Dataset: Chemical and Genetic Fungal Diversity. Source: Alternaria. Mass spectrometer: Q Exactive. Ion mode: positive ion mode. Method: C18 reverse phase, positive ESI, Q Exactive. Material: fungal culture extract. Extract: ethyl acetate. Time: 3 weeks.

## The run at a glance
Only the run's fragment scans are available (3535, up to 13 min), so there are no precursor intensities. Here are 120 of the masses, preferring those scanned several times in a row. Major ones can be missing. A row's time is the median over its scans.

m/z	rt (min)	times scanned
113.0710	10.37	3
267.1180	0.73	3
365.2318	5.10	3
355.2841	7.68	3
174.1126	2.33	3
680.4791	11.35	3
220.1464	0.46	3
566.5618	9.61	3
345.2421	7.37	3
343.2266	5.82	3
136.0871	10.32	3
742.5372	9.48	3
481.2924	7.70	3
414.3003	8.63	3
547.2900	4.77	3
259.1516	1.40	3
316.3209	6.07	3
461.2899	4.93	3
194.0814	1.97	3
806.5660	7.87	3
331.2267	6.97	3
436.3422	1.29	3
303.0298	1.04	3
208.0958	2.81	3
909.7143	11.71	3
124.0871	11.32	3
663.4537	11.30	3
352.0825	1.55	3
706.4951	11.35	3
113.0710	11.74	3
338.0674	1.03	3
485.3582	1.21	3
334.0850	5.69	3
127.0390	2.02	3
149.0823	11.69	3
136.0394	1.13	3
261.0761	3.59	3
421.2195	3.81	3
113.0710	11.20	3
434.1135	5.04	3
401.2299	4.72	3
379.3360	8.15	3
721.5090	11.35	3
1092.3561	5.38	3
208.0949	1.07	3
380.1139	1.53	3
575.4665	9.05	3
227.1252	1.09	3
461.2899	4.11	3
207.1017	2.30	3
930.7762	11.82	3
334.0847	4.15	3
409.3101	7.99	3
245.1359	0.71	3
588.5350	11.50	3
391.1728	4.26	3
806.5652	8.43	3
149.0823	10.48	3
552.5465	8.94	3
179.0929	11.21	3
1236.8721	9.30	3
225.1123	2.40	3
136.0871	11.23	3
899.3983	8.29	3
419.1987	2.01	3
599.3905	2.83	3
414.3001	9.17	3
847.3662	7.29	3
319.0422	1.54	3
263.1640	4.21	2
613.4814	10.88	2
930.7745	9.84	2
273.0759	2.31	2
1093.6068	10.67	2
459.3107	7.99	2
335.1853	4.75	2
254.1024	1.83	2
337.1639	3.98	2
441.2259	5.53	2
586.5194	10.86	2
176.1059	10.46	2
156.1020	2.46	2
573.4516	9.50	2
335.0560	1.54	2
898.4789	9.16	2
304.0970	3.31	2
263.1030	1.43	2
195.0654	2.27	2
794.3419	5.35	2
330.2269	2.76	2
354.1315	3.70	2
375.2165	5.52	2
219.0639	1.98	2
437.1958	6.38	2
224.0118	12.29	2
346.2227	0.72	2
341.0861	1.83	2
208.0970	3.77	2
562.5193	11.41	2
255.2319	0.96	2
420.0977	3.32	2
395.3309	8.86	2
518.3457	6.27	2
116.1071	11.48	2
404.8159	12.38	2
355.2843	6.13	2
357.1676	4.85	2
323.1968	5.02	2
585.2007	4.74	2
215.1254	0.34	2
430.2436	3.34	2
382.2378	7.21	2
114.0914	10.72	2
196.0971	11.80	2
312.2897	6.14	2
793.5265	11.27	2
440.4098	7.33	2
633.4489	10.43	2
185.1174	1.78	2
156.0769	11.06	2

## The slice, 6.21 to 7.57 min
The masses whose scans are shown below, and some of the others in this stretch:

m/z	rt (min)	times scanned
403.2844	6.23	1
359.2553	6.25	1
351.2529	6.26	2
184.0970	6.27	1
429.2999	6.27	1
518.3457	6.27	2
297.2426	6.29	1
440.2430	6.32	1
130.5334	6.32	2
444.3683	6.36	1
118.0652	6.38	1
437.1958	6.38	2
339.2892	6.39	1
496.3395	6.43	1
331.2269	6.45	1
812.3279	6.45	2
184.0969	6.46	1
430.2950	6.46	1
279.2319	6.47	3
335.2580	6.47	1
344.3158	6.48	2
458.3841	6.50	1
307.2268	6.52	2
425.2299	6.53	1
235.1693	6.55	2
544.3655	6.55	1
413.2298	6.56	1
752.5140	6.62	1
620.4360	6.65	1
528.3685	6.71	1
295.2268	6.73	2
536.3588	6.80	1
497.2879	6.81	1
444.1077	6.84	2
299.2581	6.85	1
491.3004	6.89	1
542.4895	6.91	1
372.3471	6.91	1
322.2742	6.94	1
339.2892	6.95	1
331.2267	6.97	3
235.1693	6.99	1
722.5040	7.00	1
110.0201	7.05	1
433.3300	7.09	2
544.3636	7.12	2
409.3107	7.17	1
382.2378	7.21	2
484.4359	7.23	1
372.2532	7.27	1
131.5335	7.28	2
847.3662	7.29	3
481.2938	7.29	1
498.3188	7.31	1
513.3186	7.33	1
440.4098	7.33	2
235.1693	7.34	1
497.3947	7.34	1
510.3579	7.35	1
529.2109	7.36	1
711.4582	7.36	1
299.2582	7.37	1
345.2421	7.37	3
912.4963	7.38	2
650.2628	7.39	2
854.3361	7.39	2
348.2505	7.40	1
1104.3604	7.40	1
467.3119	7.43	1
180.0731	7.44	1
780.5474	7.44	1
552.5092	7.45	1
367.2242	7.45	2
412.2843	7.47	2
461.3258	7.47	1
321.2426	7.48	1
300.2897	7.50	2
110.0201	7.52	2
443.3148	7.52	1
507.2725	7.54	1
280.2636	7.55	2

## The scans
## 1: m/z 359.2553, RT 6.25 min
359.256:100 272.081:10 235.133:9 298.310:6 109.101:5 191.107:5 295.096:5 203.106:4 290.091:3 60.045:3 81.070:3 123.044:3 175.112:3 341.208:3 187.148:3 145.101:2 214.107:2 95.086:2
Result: Ion formula C21H36NaO3+; adduct and structure open. Another ion of the same compound would help confirm this.

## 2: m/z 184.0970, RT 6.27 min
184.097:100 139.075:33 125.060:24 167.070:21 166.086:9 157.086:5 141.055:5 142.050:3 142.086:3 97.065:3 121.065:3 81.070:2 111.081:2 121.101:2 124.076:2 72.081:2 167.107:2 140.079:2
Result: Ion C9H14NO3+, likely [M+H]+ of C9H13NO3; structure open.
Peak assignments: 184.097: C9H14NO3+ precursor; 167.070: C9H11O3+ loss of NH3; 166.086: C9H12NO2+ loss of H2O; 157.086: C8H13O3+ loss of HCN; 142.086: C7H12NO2+ loss of C2H2O; 142.050: C6H8NO3+ loss of C3H6; 141.055: C7H9O3+ loss of C2H5N; 139.075: C8H11O2+ loss of CH3NO; 125.060: C7H9O2+ loss of C2H5NO; 124.076: C7H10NO+ loss of C2H4O2; 121.065: C8H9O+ loss of CH5NO2; 111.081: C7H11O+ loss of C2H3NO2; 97.065: C6H9O+ loss of C3H5NO2; 81.070: C6H9+; 72.081: C4H10N+
Candidates for C9H13NO3 [M+H]+, with the chance of each: 3-Aipta, CC(=O)C1=C(O)C(C(C)C)NC1=O (15%); none of these (85%)

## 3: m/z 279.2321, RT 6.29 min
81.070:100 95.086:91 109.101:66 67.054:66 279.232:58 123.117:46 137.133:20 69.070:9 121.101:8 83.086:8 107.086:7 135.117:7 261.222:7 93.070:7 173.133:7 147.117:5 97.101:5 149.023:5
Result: Ion formula C18H31O2+; adduct and structure open. Likely class: Fatty Acyls.
Peak assignments: 279.232: C18H31O2+ precursor; 261.222: C18H29O+ loss of H2O; 147.117: C11H15+; 137.133: C10H17+; 135.117: C10H15+; 123.117: C9H15+; 121.101: C9H13+; 109.101: C8H13+; 107.086: C8H11+; 97.101: C7H13+; 95.086: C7H11+; 93.070: C7H9+; 83.086: C6H11+; 81.070: C6H9+; 69.070: C5H9+; 67.054: C5H7+

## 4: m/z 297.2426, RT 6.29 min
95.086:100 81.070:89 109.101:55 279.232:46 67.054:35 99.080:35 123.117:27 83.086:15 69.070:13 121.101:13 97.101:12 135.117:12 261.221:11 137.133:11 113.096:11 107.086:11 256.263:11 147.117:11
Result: Ion formula C18H33O3+; adduct and structure open.
Peak assignments: 279.232: C18H31O2+ loss of H2O; 261.221: C18H29O+ loss of 2 H2O; 147.117: C11H15+; 137.133: C10H17+; 135.117: C10H15+; 123.117: C9H15+; 121.101: C9H13+; 113.096: C7H13O+; 109.101: C8H13+; 107.086: C8H11+; 99.080: C6H11O+; 97.101: C7H13+; 95.086: C7H11+; 83.086: C6H11+; 81.070: C6H9+; 69.070: C5H9+; 67.054: C5H7+

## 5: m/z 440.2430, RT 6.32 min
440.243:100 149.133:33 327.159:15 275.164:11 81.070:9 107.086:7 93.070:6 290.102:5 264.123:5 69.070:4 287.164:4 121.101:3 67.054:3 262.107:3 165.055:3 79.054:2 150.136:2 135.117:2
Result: Ion formula probably C26H34NO5+.
Peak assignments: 440.243: C26H34NO5+ precursor; 327.159: C20H23O4+; 290.102: C15H16NO5+; 287.164: C18H23O3+; 275.164: C17H23O3+; 264.123: C14H18NO4+; 262.107: C14H16NO4+; 165.055: C9H9O3+; 149.133: C11H17+; 135.117: C10H15+; 121.101: C9H13+; 107.086: C8H11+; 93.070: C7H9+; 81.070: C6H9+; 79.054: C6H7+; 69.070: C5H9+; 67.054: C5H7+

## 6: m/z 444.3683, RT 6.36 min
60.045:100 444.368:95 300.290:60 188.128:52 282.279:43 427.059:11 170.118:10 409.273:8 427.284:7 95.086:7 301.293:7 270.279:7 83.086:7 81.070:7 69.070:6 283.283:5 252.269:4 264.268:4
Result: Ion formula C25H50NO5+; adduct and structure open.
Peak assignments: 444.368: C25H50NO5+ precursor; 300.290: C18H38NO2+; 282.279: C18H36NO+; 270.279: C17H36NO+; 264.268: C18H34N+; 252.269: C17H34N+; 188.128: C9H18NO3+; 170.118: C9H16NO2+; 95.086: C7H11+; 83.086: C6H11+; 81.070: C6H9+; 69.070: C5H9+; 60.045: C2H6NO+

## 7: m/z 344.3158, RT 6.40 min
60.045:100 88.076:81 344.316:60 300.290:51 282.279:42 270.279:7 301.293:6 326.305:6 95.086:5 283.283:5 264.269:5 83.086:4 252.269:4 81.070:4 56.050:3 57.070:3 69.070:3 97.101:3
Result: Ion formula C20H42NO3+; adduct and structure open.
Peak assignments: 344.316: C20H42NO3+ precursor; 326.305: C20H40NO2+ loss of H2O; 300.290: C18H38NO2+ loss of C2H4O; 282.279: C18H36NO+ loss of C2H6O2; 270.279: C17H36NO+ loss of C3H6O2; 264.269: C18H34N+; 95.086: C7H11+; 88.076: C4H10NO+; 83.086: C6H11+; 60.045: C2H6NO+

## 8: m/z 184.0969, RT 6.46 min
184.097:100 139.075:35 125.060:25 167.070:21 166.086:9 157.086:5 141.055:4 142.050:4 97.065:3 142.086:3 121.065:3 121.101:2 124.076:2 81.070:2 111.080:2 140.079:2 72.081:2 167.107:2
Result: Ion C9H14NO3+, likely [M+H]+ of C9H13NO3; structure open.
Peak assignments: 184.097: C9H14NO3+ precursor; 167.070: C9H11O3+ loss of NH3; 166.086: C9H12NO2+ loss of H2O; 157.086: C8H13O3+ loss of HCN; 142.086: C7H12NO2+ loss of C2H2O; 142.050: C6H8NO3+ loss of C3H6; 141.055: C7H9O3+ loss of C2H5N; 139.075: C8H11O2+ loss of CH3NO; 125.060: C7H9O2+ loss of C2H5NO; 124.076: C7H10NO+ loss of C2H4O2; 121.065: C8H9O+ loss of CH5NO2; 111.080: C7H11O+ loss of C2H3NO2; 97.065: C6H9O+ loss of C3H5NO2; 81.070: C6H9+; 72.081: C4H10N+
Candidates for C9H13NO3 [M+H]+, with the chance of each: 3-Aipta, CC(=O)C1=C(O)C(C(C)C)NC1=O (15%); none of these (85%)

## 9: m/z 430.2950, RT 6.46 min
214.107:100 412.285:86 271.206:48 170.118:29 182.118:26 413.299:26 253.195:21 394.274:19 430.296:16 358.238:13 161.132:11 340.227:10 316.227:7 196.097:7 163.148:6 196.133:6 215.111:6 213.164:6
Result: [M+H]+ of C26H39NO4; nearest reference CCC(C)c1c(O)c(C(=O)C2C3C(C)CC(C)CC3C=CC2C2(C)OC2C)c(O)n1C, or a close isomer.
Peak assignments: 430.296: C26H40NO4+ precursor; 412.285: C26H38NO3+ loss of H2O; 394.274: C26H36NO2+ loss of 2 H2O; 358.238: C22H32NO3+ loss of C4H8O; 340.227: C22H30NO2+ loss of C4H10O2; 316.227: C20H30NO2+; 214.107: C10H16NO4+; 213.164: C16H21+; 196.133: C11H18NO2+; 196.097: C10H14NO3+; 182.118: C10H16NO2+; 170.118: C9H16NO2+; 163.148: C12H19+; 161.132: C12H17+

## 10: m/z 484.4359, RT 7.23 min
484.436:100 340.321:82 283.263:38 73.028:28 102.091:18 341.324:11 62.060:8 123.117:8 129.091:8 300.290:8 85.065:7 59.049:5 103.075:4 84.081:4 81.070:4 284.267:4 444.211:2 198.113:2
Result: Ion formula probably C29H58NO4+.
Peak assignments: 484.436: C29H58NO4+ precursor; 340.321: C21H42NO2+; 300.290: C18H38NO2+; 283.263: C18H35O2+; 129.091: C7H13O2+; 123.117: C9H15+; 103.075: C5H11O2+; 102.091: C5H12NO+; 85.065: C5H9O+; 84.081: C5H10N+; 81.070: C6H9+; 73.028: C3H5O2+; 62.060: C2H8NO+; 59.049: C3H7O+

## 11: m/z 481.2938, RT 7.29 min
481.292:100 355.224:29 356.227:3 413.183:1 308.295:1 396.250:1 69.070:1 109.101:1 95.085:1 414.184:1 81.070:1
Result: Ion C28H42NaO5+, likely [M+Na]+ of C28H42O5; structure open. Likely class: Prenol lipids.
Peak assignments: 481.292: C28H42NaO5+ precursor; 355.224: C21H32NaO3+

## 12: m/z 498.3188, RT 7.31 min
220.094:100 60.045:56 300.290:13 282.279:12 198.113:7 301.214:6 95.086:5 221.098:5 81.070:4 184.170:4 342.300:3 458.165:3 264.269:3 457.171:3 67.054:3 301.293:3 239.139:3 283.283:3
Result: Ion formula probably C28H45NNaO5+. Another ion of the same compound would help confirm this.
Peak assignments: 301.214: C18H30NaO2+; 300.290: C18H38NO2+; 282.279: C18H36NO+; 220.094: C10H15NNaO3+; 198.113: C10H16NO3+; 95.086: C7H11+; 81.070: C6H9+; 60.045: C2H6NO+

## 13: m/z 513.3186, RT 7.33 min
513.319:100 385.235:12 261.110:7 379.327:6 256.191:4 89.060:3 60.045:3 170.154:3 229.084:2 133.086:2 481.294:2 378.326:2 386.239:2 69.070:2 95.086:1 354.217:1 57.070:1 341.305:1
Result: Ion formula probably C29H46NaO6+.
Peak assignments: 513.319: C29H46NaO6+ precursor; 481.294: C28H42NaO5+ loss of CH4O; 385.235: C22H34NaO4+; 354.217: C21H31NaO3+•; 341.305: C21H41O3+; 261.110: C13H18NaO4+; 229.084: C12H14NaO3+; 95.086: C7H11+; 69.070: C5H9+; 57.070: C4H9+

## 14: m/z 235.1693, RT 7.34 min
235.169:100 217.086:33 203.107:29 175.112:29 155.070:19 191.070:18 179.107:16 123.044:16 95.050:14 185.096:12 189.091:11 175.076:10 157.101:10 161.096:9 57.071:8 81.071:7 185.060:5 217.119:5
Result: Ion formula probably C15H23O2+.

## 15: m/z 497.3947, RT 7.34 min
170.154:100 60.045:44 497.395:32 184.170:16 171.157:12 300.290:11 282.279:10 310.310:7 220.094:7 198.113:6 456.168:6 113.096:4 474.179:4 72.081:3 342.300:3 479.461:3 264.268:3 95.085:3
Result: Formula C28H52N2O5 ([M+H]+), rings plus double bonds: 4. No structure assigned.
Peak assignments: 497.395: C28H53N2O5+ precursor; 310.310: C20H40NO+; 300.290: C18H38NO2+; 282.279: C18H36NO+; 198.113: C10H16NO3+; 184.170: C11H22NO+; 170.154: C10H20NO+; 113.096: C7H13O+; 60.045: C2H6NO+

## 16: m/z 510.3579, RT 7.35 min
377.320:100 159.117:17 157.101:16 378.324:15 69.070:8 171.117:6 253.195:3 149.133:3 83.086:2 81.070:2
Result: Ion formula probably C32H48NO4+.
Peak assignments: 377.320: C28H41+; 171.117: C13H15+; 159.117: C12H15+; 157.101: C12H13+; 69.070: C5H9+

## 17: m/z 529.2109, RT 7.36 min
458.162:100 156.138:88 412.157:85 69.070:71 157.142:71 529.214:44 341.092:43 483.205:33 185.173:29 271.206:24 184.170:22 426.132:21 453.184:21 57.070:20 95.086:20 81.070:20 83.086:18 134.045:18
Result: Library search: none. Ranked ion formulas (unconfirmed): C32H30N2NaO4+, score 0.50. Top candidate: [M+Na]+ of C32H30N2O4. Under C32H30N2NaO4+: fragment formulas: 483.205 C31H28N2NaO2+, 453.184 C31H26NaO2+, 341.092 C21H13N2O3+, 156.138 C9H18NO+, 134.045 C4H8NO4+, 95.086 C7H11+, 83.086 C6H11+, 81.070 C6H9+, 69.070 C5H9+, 57.070 C4H9+. Mass differences fit CH2O2 to 483.205.

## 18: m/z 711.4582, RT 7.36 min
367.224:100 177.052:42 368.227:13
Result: Ion formula probably C44H64NaO6+. Likely class: Prenol lipids.
Peak assignments: 367.224: C22H32NaO3+; 177.052: C8H10NaO3+

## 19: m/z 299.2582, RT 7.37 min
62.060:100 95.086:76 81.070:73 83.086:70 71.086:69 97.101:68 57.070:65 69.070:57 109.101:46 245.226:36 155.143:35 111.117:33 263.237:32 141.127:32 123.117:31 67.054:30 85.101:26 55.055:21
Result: Ion C18H35O3+, likely [M+H]+ of C18H34O3; structure open. Likely class: Fatty Acyls.
Peak assignments: 263.237: C18H31O+ loss of 2 H2O; 245.226: C18H29+ loss of 3 H2O; 155.143: C10H19O+; 141.127: C9H17O+; 123.117: C9H15+; 111.117: C8H15+; 109.101: C8H13+; 97.101: C7H13+; 95.086: C7H11+; 85.101: C6H13+; 83.086: C6H11+; 81.070: C6H9+; 71.086: C5H11+; 69.070: C5H9+; 67.054: C5H7+; 57.070: C4H9+; 55.055: C4H7+
Candidates for C18H34O3 [M+H]+, with the chance of each: 9-Oxooctadecanoic acid, CCCCCCCCCC(=O)CCCCCCCC(=O)O (46%); 10-Oxooctadecanoic acid, CCCCCCCCC(=O)CCCCCCCCC(=O)O (5%); FA 18:1+1O, CCCCCCCCC1OC1CCCCCCCC(=O)O (4%); none of these (45%)

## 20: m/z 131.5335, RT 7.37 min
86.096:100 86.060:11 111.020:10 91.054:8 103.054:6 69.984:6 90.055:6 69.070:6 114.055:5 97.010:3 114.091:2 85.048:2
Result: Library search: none. No confident formula.

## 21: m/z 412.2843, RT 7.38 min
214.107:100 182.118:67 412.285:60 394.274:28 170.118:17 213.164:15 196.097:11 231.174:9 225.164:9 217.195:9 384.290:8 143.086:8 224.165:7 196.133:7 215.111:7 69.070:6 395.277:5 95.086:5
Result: Ion formula C26H38NO3+; adduct and structure open. Likely class: Prenol lipids.
Peak assignments: 412.285: C26H38NO3+ precursor; 394.274: C26H36NO2+ loss of H2O; 384.290: C25H38NO2+ loss of CO; 231.174: C16H23O+; 225.164: C17H21+; 224.165: C13H22NO2+; 217.195: C16H25+; 213.164: C16H21+; 196.133: C11H18NO2+; 196.097: C10H14NO3+; 182.118: C10H16NO2+; 170.118: C9H16NO2+; 143.086: C11H11+; 95.086: C7H11+; 69.070: C5H9+

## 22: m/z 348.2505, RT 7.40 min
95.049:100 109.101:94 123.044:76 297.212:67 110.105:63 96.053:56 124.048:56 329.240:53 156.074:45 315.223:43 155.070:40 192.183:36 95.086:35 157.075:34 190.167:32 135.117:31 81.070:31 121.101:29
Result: Ion formula C19H35NNaO3+; adduct and structure open. Another ion of the same compound would help confirm this.

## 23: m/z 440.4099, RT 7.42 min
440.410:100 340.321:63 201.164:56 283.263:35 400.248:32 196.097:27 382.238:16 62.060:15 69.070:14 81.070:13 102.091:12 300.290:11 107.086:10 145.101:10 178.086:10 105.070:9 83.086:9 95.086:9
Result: Ion formula probably C27H54NO3+.
Peak assignments: 440.410: C27H54NO3+ precursor; 340.321: C21H42NO2+; 300.290: C18H38NO2+; 283.263: C18H35O2+; 201.164: C15H21+; 145.101: C11H13+; 107.086: C8H11+; 105.070: C8H9+; 102.091: C5H12NO+; 95.086: C7H11+; 83.086: C6H11+; 81.070: C6H9+; 69.070: C5H9+; 62.060: C2H8NO+
Candidates for C27H53NO3 [M+H]+, with the chance of each: CCCCCCCCCCCCCCCC(=O)OCCN1C(C)(C)CC(O)CC1(C)C (in silico) (14%); none of these (86%)

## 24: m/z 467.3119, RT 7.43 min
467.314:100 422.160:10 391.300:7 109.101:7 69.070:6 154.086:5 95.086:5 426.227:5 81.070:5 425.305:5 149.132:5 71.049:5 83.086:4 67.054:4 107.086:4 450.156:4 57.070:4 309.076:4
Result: Ion formula probably C28H44NaO4+. Another ion of the same compound would help confirm this.
Peak assignments: 467.314: C28H44NaO4+ precursor; 425.305: C28H41O3+; 391.300: C28H39O+; 149.132: C11H17+; 109.101: C8H13+; 107.086: C8H11+; 95.086: C7H11+; 83.086: C6H11+; 81.070: C6H9+; 71.049: C4H7O+; 69.070: C5H9+; 67.054: C5H7+; 57.070: C4H9+

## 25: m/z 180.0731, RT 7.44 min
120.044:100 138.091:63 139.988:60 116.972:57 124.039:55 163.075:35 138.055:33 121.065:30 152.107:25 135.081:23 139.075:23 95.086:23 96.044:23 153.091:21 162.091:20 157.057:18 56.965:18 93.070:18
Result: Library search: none. No confident formula. By mass alone: 96.044 C5H6NO+.

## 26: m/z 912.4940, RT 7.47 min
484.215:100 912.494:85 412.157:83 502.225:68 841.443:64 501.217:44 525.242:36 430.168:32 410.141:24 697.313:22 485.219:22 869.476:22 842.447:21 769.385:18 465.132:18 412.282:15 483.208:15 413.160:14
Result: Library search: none. No confident formula.

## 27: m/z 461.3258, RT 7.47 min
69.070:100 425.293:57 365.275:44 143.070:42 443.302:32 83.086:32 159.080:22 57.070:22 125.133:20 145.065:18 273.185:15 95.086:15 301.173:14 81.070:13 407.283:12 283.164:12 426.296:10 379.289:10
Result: Ion formula probably C28H45O5+.
Peak assignments: 273.185: C18H25O2+; 159.080: C11H11O+; 145.065: C10H9O+; 143.070: C7H11O3+; 125.133: C9H17+; 95.086: C7H11+; 83.086: C6H11+; 81.070: C6H9+; 69.070: C5H9+; 57.070: C4H9+

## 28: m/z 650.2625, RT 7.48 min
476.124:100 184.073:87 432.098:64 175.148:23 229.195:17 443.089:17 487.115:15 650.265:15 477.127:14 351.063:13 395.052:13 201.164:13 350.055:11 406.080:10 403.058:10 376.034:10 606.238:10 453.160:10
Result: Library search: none. Ranked ion formulas (unconfirmed): C32H44NO11S+, score 0.11.

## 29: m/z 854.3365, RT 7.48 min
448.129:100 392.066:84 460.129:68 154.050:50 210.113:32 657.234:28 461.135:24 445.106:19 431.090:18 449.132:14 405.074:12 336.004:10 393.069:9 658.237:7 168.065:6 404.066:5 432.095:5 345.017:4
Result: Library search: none. No confident formula. By mass alone: 168.065 C8H10NO3+, 154.050 C7H8NO3+.

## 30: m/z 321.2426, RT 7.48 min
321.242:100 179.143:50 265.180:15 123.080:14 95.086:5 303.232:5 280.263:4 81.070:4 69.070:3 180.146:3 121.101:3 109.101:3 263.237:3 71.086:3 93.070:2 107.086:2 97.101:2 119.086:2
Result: Tentatively the lipid FA 20:4;O (C20H32O3, [M+H]+).
Peak assignments: 321.242: C20H33O3+ precursor; 303.232: C20H31O2+ loss of H2O; 265.180: C16H25O3+ loss of C4H8; 263.237: C18H31O+ loss of C2H2O2; 179.143: C12H19O+; 123.080: C8H11O+; 121.101: C9H13+; 119.086: C9H11+; 109.101: C8H13+; 107.086: C8H11+; 97.101: C7H13+; 95.086: C7H11+; 93.070: C7H9+; 81.070: C6H9+; 71.086: C5H11+; 69.070: C5H9+

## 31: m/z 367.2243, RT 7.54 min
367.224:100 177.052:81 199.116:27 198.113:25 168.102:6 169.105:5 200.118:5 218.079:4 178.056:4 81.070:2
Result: Ion formula probably C22H32NaO3+. Likely class: Prenol lipids.
Peak assignments: 367.224: C22H32NaO3+ precursor; 177.052: C8H10NaO3+
Candidates for C22H32O3 [M+Na]+, with the chance of each: Tricycloalternarene 4a, COC1CCC(=O)C2=C1OC1(C)CC=C(C(C)CCC=C(C)C)C1C2 (18%); Tricycloalternarene 4b, COC1CCC2=C(CC3C(C(C)CCC=C(C)C)=CCC3(C)O2)C1=O (16%); none of these (66%)

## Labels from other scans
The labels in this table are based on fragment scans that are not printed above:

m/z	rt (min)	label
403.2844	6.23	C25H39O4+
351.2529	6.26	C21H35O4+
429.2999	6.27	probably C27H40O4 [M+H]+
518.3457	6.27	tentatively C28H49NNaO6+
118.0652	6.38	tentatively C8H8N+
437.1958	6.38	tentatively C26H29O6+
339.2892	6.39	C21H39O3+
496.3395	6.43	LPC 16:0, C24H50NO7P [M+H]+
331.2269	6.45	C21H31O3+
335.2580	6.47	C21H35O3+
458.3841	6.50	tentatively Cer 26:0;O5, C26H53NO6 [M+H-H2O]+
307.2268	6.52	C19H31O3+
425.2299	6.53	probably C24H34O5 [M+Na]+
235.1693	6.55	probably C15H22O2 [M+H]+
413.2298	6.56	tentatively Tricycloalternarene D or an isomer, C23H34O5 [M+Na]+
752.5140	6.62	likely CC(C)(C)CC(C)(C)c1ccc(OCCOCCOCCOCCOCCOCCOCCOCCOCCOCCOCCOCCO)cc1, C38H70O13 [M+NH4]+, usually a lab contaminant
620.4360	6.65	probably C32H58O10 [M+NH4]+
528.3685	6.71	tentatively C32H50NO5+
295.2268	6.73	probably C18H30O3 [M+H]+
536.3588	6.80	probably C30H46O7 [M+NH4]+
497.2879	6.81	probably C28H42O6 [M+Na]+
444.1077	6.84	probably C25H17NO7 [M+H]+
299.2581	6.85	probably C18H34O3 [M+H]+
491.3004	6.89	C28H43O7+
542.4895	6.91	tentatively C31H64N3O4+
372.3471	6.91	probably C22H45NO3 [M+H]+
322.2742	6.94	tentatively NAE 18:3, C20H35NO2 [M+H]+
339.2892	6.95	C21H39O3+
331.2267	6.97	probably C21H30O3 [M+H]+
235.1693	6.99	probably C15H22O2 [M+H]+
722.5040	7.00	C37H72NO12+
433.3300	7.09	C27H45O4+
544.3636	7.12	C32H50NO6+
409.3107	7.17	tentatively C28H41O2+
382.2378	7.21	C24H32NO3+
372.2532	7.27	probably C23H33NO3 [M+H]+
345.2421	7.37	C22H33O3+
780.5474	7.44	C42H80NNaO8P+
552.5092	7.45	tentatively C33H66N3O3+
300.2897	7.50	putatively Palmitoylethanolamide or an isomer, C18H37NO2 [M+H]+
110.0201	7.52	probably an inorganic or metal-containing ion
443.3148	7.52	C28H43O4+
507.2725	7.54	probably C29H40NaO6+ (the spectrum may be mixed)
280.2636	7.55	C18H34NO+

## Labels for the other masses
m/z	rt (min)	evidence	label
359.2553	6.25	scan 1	probably C21H36NaO3+
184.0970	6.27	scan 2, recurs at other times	probably C9H13NO3 [M+H]+ (perhaps background, or a peak's tail)
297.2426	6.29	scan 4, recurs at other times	C18H33O3+ (perhaps background, or a peak's tail)
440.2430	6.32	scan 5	tentatively C26H34NO5+
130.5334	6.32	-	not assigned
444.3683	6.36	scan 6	C25H50NO5+
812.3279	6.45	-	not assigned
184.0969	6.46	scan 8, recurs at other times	probably C9H13NO3 [M+H]+ (perhaps background, or a peak's tail)
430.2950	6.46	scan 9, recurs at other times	tentatively CCC(C)c1c(O)c(C(=O)C2C3C(C)CC(C)CC3C=CC2C2(C)OC2C)c(O)n1C or an isomer, C26H39NO4 [M+H]+ (perhaps background, or a peak's tail)
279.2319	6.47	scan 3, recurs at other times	C18H31O2+ (perhaps background, or a peak's tail)
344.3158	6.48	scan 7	C20H42NO3+
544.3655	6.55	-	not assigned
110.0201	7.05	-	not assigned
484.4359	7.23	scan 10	tentatively C29H58NO4+
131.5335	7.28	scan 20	not assigned
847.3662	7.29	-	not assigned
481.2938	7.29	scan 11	probably C28H42O5 [M+Na]+
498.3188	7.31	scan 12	tentatively C28H45NNaO5+
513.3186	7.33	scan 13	tentatively C29H46NaO6+
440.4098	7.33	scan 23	tentatively C27H54NO3+
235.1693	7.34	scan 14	tentatively C15H23O2+
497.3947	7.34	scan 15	probably C28H52N2O5 [M+H]+
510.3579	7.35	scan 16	tentatively C32H48NO4+
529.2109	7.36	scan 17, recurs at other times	not assigned (perhaps background, or a peak's tail)
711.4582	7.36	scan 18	tentatively C44H64NaO6+
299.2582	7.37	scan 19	probably C18H34O3 [M+H]+
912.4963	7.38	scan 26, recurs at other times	not assigned (perhaps background, or a peak's tail)
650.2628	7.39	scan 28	not assigned
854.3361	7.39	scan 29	not assigned
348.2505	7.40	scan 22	probably C19H35NNaO3+
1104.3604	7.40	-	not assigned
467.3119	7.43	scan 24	tentatively C28H44NaO4+
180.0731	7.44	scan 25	not assigned
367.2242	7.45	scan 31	tentatively C22H32NaO3+
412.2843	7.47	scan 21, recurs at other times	C26H38NO3+ (perhaps background, or a peak's tail)
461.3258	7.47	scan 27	tentatively C28H45O5+
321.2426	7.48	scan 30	tentatively FA 20:4;O, C20H32O3 [M+H]+